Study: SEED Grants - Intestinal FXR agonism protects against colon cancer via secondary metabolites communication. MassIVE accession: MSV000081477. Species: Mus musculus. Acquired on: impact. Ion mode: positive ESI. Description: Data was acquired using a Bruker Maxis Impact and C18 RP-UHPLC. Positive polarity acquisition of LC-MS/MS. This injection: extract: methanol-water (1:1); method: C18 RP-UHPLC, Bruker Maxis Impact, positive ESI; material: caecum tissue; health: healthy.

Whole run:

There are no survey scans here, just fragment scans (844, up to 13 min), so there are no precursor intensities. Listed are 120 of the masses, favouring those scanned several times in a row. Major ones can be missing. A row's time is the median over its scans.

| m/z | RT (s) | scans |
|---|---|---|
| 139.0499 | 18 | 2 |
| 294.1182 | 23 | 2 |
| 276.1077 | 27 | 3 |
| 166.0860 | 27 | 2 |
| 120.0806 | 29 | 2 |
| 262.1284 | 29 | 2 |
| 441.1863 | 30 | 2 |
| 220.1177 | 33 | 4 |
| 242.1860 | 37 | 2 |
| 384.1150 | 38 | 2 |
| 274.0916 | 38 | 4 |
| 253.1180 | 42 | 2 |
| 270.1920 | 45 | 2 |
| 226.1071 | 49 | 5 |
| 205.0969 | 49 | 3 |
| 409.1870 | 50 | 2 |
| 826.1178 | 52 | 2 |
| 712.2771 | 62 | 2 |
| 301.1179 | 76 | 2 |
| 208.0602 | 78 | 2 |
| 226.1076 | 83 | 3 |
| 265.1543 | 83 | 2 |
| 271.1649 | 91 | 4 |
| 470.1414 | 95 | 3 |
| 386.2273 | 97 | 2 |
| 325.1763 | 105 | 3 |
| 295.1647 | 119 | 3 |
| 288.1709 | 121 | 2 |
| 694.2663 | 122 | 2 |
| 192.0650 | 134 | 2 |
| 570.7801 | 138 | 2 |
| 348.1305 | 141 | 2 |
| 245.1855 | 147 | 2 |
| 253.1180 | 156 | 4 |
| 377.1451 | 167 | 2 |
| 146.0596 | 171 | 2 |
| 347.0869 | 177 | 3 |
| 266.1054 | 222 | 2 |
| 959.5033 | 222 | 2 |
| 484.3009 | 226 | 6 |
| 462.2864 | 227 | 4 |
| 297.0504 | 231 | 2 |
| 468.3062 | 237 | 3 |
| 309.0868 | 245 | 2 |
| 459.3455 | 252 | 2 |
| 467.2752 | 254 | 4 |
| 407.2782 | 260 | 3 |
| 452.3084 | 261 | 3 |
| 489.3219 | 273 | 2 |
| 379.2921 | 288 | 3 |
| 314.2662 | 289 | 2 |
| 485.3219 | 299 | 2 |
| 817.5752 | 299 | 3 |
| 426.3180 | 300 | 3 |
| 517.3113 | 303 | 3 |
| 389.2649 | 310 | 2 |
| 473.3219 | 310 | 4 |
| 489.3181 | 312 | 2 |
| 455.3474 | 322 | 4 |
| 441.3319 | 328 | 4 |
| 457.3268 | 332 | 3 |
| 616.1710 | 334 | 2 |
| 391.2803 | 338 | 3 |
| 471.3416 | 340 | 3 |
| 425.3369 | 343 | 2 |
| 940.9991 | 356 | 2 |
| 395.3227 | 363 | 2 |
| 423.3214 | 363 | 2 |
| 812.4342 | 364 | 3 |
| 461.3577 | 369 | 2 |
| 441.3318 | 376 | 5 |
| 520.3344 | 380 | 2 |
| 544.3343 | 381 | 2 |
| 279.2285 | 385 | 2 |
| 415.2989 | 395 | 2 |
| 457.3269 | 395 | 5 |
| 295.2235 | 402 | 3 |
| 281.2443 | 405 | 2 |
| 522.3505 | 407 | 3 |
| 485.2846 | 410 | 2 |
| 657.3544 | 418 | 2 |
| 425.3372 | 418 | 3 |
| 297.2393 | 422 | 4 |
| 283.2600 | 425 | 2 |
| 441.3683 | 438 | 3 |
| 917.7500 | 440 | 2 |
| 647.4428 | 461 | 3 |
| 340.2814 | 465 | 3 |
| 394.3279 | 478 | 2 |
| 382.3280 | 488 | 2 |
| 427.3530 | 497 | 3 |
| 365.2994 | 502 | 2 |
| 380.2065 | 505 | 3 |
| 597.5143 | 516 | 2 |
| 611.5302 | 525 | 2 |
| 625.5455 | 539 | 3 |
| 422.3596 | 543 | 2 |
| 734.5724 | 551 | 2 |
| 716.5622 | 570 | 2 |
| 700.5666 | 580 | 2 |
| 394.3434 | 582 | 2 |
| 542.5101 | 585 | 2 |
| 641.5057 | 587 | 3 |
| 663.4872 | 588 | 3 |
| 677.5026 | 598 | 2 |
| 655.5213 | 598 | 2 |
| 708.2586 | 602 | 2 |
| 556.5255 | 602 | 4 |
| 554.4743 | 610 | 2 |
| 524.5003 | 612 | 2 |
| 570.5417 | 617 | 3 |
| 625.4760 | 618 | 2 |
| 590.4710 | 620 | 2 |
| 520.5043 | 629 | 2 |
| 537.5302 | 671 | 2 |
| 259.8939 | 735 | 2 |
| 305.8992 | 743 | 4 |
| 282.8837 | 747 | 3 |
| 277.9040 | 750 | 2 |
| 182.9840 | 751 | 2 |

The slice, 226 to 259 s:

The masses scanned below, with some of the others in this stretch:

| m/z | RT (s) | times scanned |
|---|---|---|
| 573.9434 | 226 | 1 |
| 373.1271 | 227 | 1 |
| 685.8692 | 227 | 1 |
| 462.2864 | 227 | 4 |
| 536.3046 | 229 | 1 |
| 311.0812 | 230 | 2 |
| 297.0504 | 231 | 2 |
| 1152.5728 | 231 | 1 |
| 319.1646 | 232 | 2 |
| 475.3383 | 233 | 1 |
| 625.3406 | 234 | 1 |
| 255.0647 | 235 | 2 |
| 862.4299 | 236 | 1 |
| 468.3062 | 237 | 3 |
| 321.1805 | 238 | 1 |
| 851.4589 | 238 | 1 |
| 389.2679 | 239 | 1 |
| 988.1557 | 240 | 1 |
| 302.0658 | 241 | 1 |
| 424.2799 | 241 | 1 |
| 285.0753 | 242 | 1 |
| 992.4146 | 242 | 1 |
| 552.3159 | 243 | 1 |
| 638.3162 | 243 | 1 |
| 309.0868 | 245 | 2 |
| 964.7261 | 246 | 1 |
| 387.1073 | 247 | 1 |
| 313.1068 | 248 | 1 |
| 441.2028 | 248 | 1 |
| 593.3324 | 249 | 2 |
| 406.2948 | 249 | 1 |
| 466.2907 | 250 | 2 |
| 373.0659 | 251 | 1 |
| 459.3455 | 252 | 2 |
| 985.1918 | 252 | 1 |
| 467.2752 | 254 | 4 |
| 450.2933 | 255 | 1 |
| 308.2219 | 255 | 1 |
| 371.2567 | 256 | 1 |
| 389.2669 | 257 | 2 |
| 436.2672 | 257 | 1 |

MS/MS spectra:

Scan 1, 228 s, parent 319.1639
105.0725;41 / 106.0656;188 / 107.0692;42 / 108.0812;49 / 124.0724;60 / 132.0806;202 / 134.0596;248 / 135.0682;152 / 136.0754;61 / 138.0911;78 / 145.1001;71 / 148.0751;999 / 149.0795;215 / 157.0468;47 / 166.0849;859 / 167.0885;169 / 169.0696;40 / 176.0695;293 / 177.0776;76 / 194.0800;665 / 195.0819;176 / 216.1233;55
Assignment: Likely formula C17H22N2O4 ([M+H]+, ion C17H23N2O4+). Estimated probability 0.86.
Fragment ions:
106.0656 = C7H8N+
108.0812 = C7H10N+
132.0806 = C9H10N+
134.0596 = C8H8NO+
136.0754 = C8H10NO+
138.0911 = C8H12NO+
145.1001 = C11H13+
148.0751 = C9H10NO+
166.0849 = C9H12NO2+
176.0695 = C10H10NO2+
194.0800 = C10H12NO3+
216.1233 = C10H18NO4+

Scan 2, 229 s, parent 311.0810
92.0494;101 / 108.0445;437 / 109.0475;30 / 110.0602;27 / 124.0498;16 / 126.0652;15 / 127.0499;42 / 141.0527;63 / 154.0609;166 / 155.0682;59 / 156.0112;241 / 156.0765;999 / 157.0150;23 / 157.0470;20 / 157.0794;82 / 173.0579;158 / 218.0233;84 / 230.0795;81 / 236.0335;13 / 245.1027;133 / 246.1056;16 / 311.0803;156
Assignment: Likely Sulfadimethoxine, COc1cc(NS(=O)(=O)c2ccc(N)cc2)nc(OC)n1 (C12H14N4O4S, [M+H]+). A better scan would help confirm this. Estimated probability 0.73.
Fragment ions:
92.0494 = C6H6N+ (*c1ccc(N)cc1)
108.0445 = C6H6NO+
127.0499 = C5H7N2O2+
154.0609 = C6H8N3O2+ (*Nc1cc(OC)nc(OC)n1)
156.0112 = C6H6NO2S+ (*S(=O)(=O)c1ccc(N)cc1)
156.0765 = C6H10N3O2+ (*Nc1cc(OC)nc(OC)n1)
218.0233 = C6H8N3O4S+ (*S(=O)(=O)Nc1cc(OC)nc(OC)n1)
245.1027 = C12H13N4O2+
311.0803 = precursor
Candidates for C12H14N4O4S [M+H]+, with the chance of each:
Sulfadimethoxine, COc1cc(NS(=O)(=O)c2ccc(N)cc2)nc(OC)n1 0.73
Sulfadoxine, COc1ncnc(NS(=O)(=O)c2ccc(N)cc2)c1OC 0.07
sulphamoprine, COc1cc(OC)nc(NS(=O)(=O)c2ccc(N)cc2)n1 0.06
other 0.14

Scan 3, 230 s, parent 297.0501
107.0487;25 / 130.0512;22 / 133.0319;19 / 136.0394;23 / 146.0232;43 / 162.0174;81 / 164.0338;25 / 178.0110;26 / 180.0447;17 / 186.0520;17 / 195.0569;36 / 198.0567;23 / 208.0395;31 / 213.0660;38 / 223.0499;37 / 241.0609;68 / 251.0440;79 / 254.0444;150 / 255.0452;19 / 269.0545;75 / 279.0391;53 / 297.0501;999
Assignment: Ion formula probably C15H9N2O5+. Estimated probability 0.80.
Fragment ions:
213.0660 = C12H9N2O2+
223.0499 = C13H7N2O2+
241.0609 = C13H9N2O3+
254.0444 = C14H8NO4+
269.0545 = C14H9N2O4+
297.0501 = precursor
Candidates for C15H8N2O5 [M+H]+, with the chance of each:
O=C1c2cc(O)c(O)cc2-n2c1nc1c(O)cccc1c2=O 0.40
7,8,9-trihydroxyindolo[2,1-b]quinazoline-6,12-dione, O=C1c2c(cc(O)c(O)c2O)-n2c1nc1ccccc1c2=O 0.05
O=C1c2c(O)cccc2-n2c1nc1c(O)c(O)ccc1c2=O (in silico) 0.03
other 0.52

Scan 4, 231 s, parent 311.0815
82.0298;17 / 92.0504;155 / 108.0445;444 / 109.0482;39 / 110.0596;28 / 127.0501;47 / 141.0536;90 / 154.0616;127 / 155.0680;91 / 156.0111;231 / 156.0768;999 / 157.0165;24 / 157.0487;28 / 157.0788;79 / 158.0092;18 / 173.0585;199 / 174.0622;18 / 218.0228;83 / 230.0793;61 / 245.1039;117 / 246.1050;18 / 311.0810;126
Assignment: Likely Sulfadimethoxine, COc1cc(NS(=O)(=O)c2ccc(N)cc2)nc(OC)n1 (C12H14N4O4S, [M+H]+). Estimated probability 0.74. Class: Benzene and substituted derivatives. A better scan would help confirm this.
Fragment ions:
92.0504 = C6H6N+ (*c1ccc(N)cc1)
108.0445 = C6H6NO+
127.0501 = C5H7N2O2+
141.0536 = C7H9O3+
156.0111 = C6H6NO2S+ (*S(=O)(=O)c1ccc(N)cc1)
156.0768 = C6H10N3O2+ (*Nc1cc(OC)nc(OC)n1)
218.0228 = C6H8N3O4S+ (*S(=O)(=O)Nc1cc(OC)nc(OC)n1)
245.1039 = C12H13N4O2+
311.0810 = precursor
Candidates for C12H14N4O4S [M+H]+, with the chance of each:
Sulfadimethoxine, COc1cc(NS(=O)(=O)c2ccc(N)cc2)nc(OC)n1 0.74
Sulfadoxine, COc1ncnc(NS(=O)(=O)c2ccc(N)cc2)c1OC 0.07
sulphamoprine, COc1cc(OC)nc(NS(=O)(=O)c2ccc(N)cc2)n1 0.06
other 0.13

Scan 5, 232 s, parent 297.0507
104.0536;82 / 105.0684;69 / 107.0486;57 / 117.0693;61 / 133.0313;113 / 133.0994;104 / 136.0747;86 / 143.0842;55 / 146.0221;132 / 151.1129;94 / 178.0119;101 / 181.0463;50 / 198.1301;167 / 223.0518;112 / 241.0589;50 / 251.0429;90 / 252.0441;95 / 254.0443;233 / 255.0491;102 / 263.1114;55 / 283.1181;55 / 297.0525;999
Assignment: Ion formula probably C15H9N2O5+. A better scan would help confirm this.

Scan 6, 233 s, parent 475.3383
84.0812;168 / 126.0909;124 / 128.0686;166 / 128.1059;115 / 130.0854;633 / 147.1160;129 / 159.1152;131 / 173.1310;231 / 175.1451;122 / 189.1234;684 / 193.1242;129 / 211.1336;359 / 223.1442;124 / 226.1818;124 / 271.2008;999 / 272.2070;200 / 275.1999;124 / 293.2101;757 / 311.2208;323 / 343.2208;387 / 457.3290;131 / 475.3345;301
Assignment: Mass differences fit H2O to 457.3290. Fragments with one fitting formula: 84.0812 C5H10N+. Often a marker: 84.0812 (lysine or pipecolate immonium); isomers are possible. No confident formula. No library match.

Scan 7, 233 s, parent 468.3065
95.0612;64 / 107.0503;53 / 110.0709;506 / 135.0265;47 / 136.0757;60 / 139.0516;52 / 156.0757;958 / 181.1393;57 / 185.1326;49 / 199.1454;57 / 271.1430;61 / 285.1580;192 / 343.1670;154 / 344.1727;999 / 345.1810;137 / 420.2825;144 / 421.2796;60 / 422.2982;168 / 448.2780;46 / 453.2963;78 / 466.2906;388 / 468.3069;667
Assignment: Ion formula probably C24H42N3O6+. A better scan would help confirm this. Estimated probability 0.76.
Fragment ions:
95.0612 = C5H7N2+
107.0503 = C7H7O+
110.0709 = C5H8N3+
136.0757 = C8H10NO+
156.0757 = C6H10N3O2+
185.1326 = C14H17+
420.2825 = C23H38N3O4+
422.2982 = C23H40N3O4+
468.3069 = precursor

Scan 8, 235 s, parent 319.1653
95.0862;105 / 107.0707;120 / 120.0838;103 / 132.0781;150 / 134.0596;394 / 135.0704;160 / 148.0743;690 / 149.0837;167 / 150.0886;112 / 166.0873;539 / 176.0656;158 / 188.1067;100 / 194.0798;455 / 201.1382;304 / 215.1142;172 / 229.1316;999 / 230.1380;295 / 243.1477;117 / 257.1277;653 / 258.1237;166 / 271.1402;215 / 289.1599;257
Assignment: Likely formula C17H22N2O4 ([M+H]+, ion C17H23N2O4+). A better scan would help confirm this. Estimated probability 0.71.
Fragment ions:
95.0862 = C7H11+
107.0707 = C4H11O3+
134.0596 = C8H8NO+
148.0743 = C9H10NO+
166.0873 = C9H12NO2+
188.1067 = C12H14NO+
194.0798 = C10H12NO3+
201.1382 = C13H17N2+
229.1316 = C14H17N2O+
230.1380 = C11H20NO4+
243.1477 = C15H19N2O+
257.1277 = C15H17N2O2+
271.1402 = C16H19N2O2+

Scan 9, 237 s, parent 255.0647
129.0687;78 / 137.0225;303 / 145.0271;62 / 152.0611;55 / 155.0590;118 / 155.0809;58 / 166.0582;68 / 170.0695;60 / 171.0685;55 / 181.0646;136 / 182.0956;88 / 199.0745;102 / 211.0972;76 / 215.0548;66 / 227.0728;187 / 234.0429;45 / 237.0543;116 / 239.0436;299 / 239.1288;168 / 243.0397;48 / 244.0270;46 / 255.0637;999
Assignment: Ion formula probably C15H11O4+.

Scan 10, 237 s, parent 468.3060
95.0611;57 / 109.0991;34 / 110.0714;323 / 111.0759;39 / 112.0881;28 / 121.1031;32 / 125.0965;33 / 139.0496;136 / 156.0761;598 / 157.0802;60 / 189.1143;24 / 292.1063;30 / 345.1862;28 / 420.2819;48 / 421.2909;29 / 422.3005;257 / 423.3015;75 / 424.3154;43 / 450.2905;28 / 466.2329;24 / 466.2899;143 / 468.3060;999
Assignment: Likely formula C24H41N3O6 ([M+H]+, ion C24H42N3O6+). A better scan would help confirm this. Estimated probability 0.70.
Fragment ions:
95.0611 = C5H7N2+
109.0991 = C8H13+
110.0714 = C5H8N3+
125.0965 = C8H13O+
139.0496 = C6H7N2O2+
156.0761 = C6H10N3O2+
420.2819 = C23H38N3O4+
422.3005 = C23H40N3O4+
424.3154 = C23H42N3O4+
450.2905 = C24H40N3O5+
468.3060 = precursor

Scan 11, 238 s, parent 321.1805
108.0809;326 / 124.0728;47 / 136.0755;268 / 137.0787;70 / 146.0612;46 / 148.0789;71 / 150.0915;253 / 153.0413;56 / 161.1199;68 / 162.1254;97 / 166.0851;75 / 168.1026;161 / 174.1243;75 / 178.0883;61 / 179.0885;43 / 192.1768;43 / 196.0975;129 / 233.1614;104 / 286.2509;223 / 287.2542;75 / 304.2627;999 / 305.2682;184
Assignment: Ion formula probably C17H25N2O4+. A better scan would help confirm this. Much of the strong signal is not assigned to this ion.

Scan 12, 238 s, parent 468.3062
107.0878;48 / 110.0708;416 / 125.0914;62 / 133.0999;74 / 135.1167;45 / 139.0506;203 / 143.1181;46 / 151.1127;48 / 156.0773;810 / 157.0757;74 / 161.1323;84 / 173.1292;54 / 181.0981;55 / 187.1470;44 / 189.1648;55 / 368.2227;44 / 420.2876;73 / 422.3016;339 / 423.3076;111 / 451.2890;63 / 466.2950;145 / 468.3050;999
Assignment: Ion formula probably C24H42N3O6+. A better scan would help confirm this. Estimated probability 0.74.
Fragment ions:
110.0708 = C5H8N3+
133.0999 = C10H13+
135.1167 = C10H15+
139.0506 = C6H7N2O2+
143.1181 = C7H15N2O+
151.1127 = C10H15O+
157.0757 = C10H9N2+
161.1323 = C12H17+
173.1292 = C8H17N2O2+
181.0981 = C9H13N2O2+
187.1470 = C14H19+
189.1648 = C14H21+
368.2227 = C23H30NO3+
420.2876 = C23H38N3O4+
422.3016 = C23H40N3O4+
468.3050 = precursor

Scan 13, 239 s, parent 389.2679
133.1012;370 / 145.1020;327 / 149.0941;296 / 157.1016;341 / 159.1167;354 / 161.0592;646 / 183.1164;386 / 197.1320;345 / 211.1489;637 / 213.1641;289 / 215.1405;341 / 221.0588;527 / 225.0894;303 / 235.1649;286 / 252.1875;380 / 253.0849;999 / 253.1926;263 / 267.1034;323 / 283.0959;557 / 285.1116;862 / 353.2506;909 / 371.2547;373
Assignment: Ion formula probably C24H37O4+. Estimated probability 0.84. Class: Steroids and steroid derivatives.
Fragment ions:
133.1012 = C10H13+
145.1020 = C11H13+
149.0941 = C10H13O+
157.1016 = C12H13+
159.1167 = C12H15+
161.0592 = C10H9O2+
183.1164 = C14H15+
197.1320 = C15H17+
211.1489 = C16H19+
213.1641 = C16H21+
215.1405 = C15H19O+
253.1926 = C19H25+
371.2547 = C24H35O3+

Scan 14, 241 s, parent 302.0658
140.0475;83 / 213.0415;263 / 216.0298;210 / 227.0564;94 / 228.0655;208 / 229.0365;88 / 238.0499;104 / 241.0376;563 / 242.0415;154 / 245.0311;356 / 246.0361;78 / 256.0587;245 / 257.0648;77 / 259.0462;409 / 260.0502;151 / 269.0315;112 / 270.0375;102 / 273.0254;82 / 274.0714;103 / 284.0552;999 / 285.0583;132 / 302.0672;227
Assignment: Ion formula probably C15H12NO6+. A better scan would help confirm this. Estimated probability 0.80.
Fragment ions:
140.0475 = C10H6N+
216.0298 = C11H6NO4+
228.0655 = C13H10NO3+
238.0499 = C14H8NO3+
256.0587 = C14H10NO4+
270.0375 = C14H8NO5+
274.0714 = C14H12NO5+
284.0552 = C15H10NO5+
302.0672 = precursor
Candidates for C15H11NO6 [M+H]+, with the chance of each:
COc1c(O)cc2oc3cc(C)ncc3c(=O)c2c1C(=O)O 0.11
other 0.89

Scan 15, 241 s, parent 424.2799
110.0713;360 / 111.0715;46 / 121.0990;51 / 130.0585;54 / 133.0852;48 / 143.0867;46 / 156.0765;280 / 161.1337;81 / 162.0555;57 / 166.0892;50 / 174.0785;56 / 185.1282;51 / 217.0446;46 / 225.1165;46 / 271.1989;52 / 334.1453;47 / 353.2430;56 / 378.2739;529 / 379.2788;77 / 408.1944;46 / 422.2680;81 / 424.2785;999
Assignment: Ion formula probably C22H38N3O5+. Estimated probability 0.63.
Fragment ions:
110.0713 = C5H8N3+
121.0990 = C9H13+
143.0867 = C11H11+
156.0765 = C6H10N3O2+
162.0555 = C9H8NO2+
185.1282 = C9H17N2O2+
271.1989 = C14H27N2O3+
353.2430 = C19H33N2O4+
378.2739 = C21H36N3O3+
424.2785 = precursor
Candidates for C22H37N3O5 [M+H]+, with the chance of each:
O=C(O)CCCCCCCCCCCCCCC(=O)NC(Cc1cnc[nH]1)C(=O)O (in silico) 0.12
other 0.88

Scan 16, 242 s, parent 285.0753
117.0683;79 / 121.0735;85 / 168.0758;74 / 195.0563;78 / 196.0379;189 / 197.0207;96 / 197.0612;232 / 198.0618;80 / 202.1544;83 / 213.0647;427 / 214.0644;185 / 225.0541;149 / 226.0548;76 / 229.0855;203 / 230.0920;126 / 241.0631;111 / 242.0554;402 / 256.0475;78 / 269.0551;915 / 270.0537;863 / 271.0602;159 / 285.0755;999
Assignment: Likely formula C16H12O5 ([M+H]+, ion C16H13O5+).

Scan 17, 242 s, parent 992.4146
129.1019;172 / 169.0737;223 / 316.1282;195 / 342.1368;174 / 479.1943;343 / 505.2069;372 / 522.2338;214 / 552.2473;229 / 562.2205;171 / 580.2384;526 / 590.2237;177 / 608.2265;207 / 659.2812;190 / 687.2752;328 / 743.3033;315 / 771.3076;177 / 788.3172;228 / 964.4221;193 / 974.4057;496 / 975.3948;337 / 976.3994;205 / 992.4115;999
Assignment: Formula C50H57N9O13, ion [M+H]+. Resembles Legumenin (CC(C)C1NC(=O)C2NC(=O)C(Cc3ccc(O)cc3)NC(=O)C3CCCN3C(=O)C3CC(Oc4ccc(cc4)CC(NC1=O)C(=O)NC(C(C)O)C(=O)NC(C(=O)O)Cc1cn2c2ccccc12)C(=O)N3) but not peak for peak; possibly an isomer.
Fragment ions:
169.0737 = C11H9N2+
974.4057 = C50H56N9O12+
992.4115 = precursor

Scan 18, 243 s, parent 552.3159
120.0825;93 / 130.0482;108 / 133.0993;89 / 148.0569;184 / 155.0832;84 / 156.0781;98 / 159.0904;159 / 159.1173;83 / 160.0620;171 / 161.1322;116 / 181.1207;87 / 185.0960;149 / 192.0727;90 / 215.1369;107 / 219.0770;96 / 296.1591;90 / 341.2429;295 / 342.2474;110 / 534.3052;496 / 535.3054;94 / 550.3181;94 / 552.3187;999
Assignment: Mass differences fit H2O to 534.3052. No confident formula. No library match.

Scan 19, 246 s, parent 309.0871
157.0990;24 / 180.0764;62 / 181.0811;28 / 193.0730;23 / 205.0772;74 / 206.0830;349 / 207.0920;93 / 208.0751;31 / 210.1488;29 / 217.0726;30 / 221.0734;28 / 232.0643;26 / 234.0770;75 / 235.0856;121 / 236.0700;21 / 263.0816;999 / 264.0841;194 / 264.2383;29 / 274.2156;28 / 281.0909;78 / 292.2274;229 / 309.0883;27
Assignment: Likely Flazin, O=C(O)c1cc2c([nH]c3ccccc32)c(-c2ccc(CO)o2)n1 (C17H12N2O4, [M+H]+). Estimated probability 0.79. Class: Harmala alkaloids.
Fragment ions:
205.0772 = C14H9N2+
207.0920 = C14H11N2+
235.0856 = C15H11N2O+
263.0816 = C16H11N2O2+
281.0909 = C16H13N2O3+
309.0883 = precursor
Candidates for C17H12N2O4 [M+H]+, with the chance of each:
Flazin, O=C(O)c1cc2c([nH]c3ccccc32)c(-c2ccc(CO)o2)n1 0.79
other 0.21

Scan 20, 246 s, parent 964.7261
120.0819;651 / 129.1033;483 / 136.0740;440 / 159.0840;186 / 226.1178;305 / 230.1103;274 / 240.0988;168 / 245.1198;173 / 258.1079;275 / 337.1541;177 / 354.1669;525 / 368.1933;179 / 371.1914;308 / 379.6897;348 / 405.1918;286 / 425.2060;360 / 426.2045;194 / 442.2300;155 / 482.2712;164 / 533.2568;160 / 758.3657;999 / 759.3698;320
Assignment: Fragments with one fitting formula: 129.1033 C6H13N2O+. No confident formula. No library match.

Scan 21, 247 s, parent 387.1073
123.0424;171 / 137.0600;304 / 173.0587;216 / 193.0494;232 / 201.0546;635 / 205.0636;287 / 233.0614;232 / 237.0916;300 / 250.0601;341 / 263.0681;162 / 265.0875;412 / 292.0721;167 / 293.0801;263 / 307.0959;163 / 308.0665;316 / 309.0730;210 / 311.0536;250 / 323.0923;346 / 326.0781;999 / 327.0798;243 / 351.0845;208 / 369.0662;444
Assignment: Likely formula C20H18O8 ([M+H]+, ion C20H19O8+). Estimated probability 0.97.
Fragment ions:
123.0424 = C7H7O2+
137.0600 = C8H9O2+
173.0587 = C11H9O2+
193.0494 = C10H9O4+
201.0546 = C12H9O3+
205.0636 = C15H9O+
233.0614 = C16H9O2+
237.0916 = C16H13O2+
263.0681 = C17H11O3+
293.0801 = C18H13O4+
307.0959 = C19H15O4+
309.0730 = C18H13O5+
311.0536 = C17H11O6+
323.0923 = C19H15O5+
351.0845 = C20H15O6+
Candidates for C20H18O8 [M+H]+, with the chance of each:
DCA-CC, COc1cc(C2Oc3c(OC)cc(C=CC(=O)O)cc3C2C(=O)O)ccc1O 0.30
COc1cc(C=C(C(=O)O)C(=Cc2ccc(O)c(OC)c2)C(=O)O)ccc1O 0.10
8,5'-Diferulic acid, COc1cc(C=C(C(=O)O)c2cc(C=CC(=O)O)cc(OC)c2O)ccc1O 0.08
COc1cc(C=C(C(=O)O)c2c(C=CC(=O)O)ccc(OC)c2O)ccc1O 0.07
3,4-bis(4-hydroxy-3-methoxyphenyl)hexa-2,4-dienedioic acid, COc1cc(C(=CC(=O)O)C(=CC(=O)O)c2ccc(O)c(OC)c2)ccc1O 0.03
other 0.42

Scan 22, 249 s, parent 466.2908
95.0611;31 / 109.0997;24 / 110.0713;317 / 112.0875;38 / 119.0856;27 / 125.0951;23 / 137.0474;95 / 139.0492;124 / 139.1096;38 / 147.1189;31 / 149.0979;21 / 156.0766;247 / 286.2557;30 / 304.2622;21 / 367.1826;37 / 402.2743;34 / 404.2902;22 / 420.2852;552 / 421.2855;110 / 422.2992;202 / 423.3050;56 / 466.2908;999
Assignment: Ion formula probably C24H40N3O6+. Estimated probability 0.69.
Fragment ions:
95.0611 = C5H7N2+
109.0997 = C8H13+
110.0713 = C5H8N3+
112.0875 = C5H10N3+
119.0856 = C9H11+
125.0951 = C8H13O+
139.0492 = C6H7N2O2+
156.0766 = C6H10N3O2+
367.1826 = C18H27N2O6+
402.2743 = C23H36N3O3+
420.2852 = C23H38N3O4+
422.2992 = C23H40N3O4+
466.2908 = precursor

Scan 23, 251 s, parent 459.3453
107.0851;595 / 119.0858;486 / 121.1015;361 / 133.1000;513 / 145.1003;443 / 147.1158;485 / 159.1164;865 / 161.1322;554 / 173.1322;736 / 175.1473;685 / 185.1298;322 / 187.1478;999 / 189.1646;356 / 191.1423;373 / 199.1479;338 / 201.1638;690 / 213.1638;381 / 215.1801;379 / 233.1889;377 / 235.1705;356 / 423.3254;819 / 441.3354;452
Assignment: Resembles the [M+H]+ spectrum of a known compound (CC1CCC2(C(=O)O)CCC3(C)C(=CCC4C5(C)C(O)C(O)C(O)C(C)(C)C5CCC43C)C2C1(C)O, m/z 505.3524); the precursor differs by -CH2O2. So [M+H]+ of C29H46O4. Treat the relationship as a lead only.
Fragment ions:
107.0851 = C8H11+
119.0858 = C9H11+
121.1015 = C9H13+
133.1000 = C10H13+
145.1003 = C11H13+
147.1158 = C11H15+
159.1164 = C12H15+
161.1322 = C12H17+
173.1322 = C13H17+
175.1473 = C13H19+
185.1298 = C14H17+
187.1478 = C14H19+
189.1646 = C14H21+
191.1423 = C13H19O+
199.1479 = C15H19+
201.1638 = C15H21+
213.1638 = C16H21+
423.3254 = C29H43O2+
441.3354 = C29H45O3+

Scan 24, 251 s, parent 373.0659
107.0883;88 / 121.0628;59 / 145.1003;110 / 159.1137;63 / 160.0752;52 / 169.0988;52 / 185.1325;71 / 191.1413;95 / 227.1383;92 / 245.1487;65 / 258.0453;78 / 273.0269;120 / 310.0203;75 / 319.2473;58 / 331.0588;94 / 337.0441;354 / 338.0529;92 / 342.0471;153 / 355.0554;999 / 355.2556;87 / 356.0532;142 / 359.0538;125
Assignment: Mass differences fit H2O to 355.0554, 2 H2O to 337.0441. No confident formula. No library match.

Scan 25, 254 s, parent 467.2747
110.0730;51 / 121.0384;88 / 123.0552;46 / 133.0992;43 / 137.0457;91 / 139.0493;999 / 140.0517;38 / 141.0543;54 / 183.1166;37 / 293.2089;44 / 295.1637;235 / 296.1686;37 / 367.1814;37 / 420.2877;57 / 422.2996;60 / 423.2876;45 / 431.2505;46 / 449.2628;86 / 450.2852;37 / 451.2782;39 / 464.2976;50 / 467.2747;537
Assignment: Candidate ion formulas, none certain: C24H39N2O7+, score 0.22. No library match.

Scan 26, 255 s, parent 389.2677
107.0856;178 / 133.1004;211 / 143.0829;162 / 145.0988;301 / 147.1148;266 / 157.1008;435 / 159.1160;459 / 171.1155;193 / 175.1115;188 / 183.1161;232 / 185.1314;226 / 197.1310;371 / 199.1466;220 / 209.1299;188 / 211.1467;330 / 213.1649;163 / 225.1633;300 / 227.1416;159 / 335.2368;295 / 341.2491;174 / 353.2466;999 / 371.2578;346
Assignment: Composition C24H37O4+; not identified further. A better scan would help confirm this. Estimated probability 0.98.
Fragment ions:
107.0856 = C8H11+
133.1004 = C10H13+
145.0988 = C11H13+
147.1148 = C11H15+
157.1008 = C12H13+
159.1160 = C12H15+
171.1155 = C13H15+
175.1115 = C12H15O+
183.1161 = C14H15+
185.1314 = C14H17+
197.1310 = C15H17+
199.1466 = C15H19+
209.1299 = C16H17+
211.1467 = C16H19+
213.1649 = C16H21+
225.1633 = C17H21+
227.1416 = C16H19O+
335.2368 = C24H31O+
341.2491 = C23H33O2+
353.2466 = C24H33O2+
371.2578 = C24H35O3+
Candidates for C24H40O6 [M+H-2H2O]+, with the chance of each:
CC(CCC(=O)O)C1CCC2C3C(O)C(O)C4CC(O)CCC4(C)C3CC(O)C12C 0.10
other 0.90

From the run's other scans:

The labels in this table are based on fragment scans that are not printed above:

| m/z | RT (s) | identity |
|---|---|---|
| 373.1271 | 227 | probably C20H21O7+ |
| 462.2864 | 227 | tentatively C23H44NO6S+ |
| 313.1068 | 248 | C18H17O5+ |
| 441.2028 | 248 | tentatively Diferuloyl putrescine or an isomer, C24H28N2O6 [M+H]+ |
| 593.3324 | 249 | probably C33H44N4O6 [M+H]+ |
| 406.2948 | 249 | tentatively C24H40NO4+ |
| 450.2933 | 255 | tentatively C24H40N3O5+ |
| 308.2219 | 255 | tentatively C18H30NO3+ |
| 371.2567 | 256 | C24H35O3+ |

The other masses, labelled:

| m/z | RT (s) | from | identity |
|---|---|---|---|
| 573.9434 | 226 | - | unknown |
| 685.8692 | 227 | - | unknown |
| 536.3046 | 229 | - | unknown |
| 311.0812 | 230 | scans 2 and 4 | likely Sulfadimethoxine, C12H14N4O4S [M+H]+, often an added standard |
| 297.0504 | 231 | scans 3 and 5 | tentatively C15H9N2O5+ |
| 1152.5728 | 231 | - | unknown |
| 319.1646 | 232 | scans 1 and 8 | probably C17H22N2O4 [M+H]+ |
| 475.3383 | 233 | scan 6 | unknown |
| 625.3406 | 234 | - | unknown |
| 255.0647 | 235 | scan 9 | tentatively C15H11O4+ |
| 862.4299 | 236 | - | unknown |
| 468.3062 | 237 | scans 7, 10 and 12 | probably C24H41N3O6 [M+H]+ |
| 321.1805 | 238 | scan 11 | tentatively C17H25N2O4+ (the spectrum may be mixed) |
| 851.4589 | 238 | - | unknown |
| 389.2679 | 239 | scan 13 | tentatively C24H37O4+ |
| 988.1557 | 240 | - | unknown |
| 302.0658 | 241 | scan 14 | tentatively C15H12NO6+ |
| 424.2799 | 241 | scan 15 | tentatively C22H38N3O5+ |
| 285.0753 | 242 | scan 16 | probably C16H12O5 [M+H]+ |
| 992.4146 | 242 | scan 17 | tentatively Legumenin or an isomer, C50H57N9O13 [M+H]+ |
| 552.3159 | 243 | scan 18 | unknown |
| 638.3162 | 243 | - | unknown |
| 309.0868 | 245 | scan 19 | likely Flazin, C17H12N2O4 [M+H]+ |
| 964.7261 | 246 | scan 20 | unknown |
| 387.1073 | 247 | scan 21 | probably C20H18O8 [M+H]+ |
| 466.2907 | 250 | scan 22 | tentatively C24H40N3O6+ |
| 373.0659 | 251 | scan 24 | unknown |
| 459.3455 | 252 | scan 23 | probably C29H46O4 [M+H]+ |
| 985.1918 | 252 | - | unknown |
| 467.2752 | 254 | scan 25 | unknown |
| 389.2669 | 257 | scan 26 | probably C24H37O4+ |
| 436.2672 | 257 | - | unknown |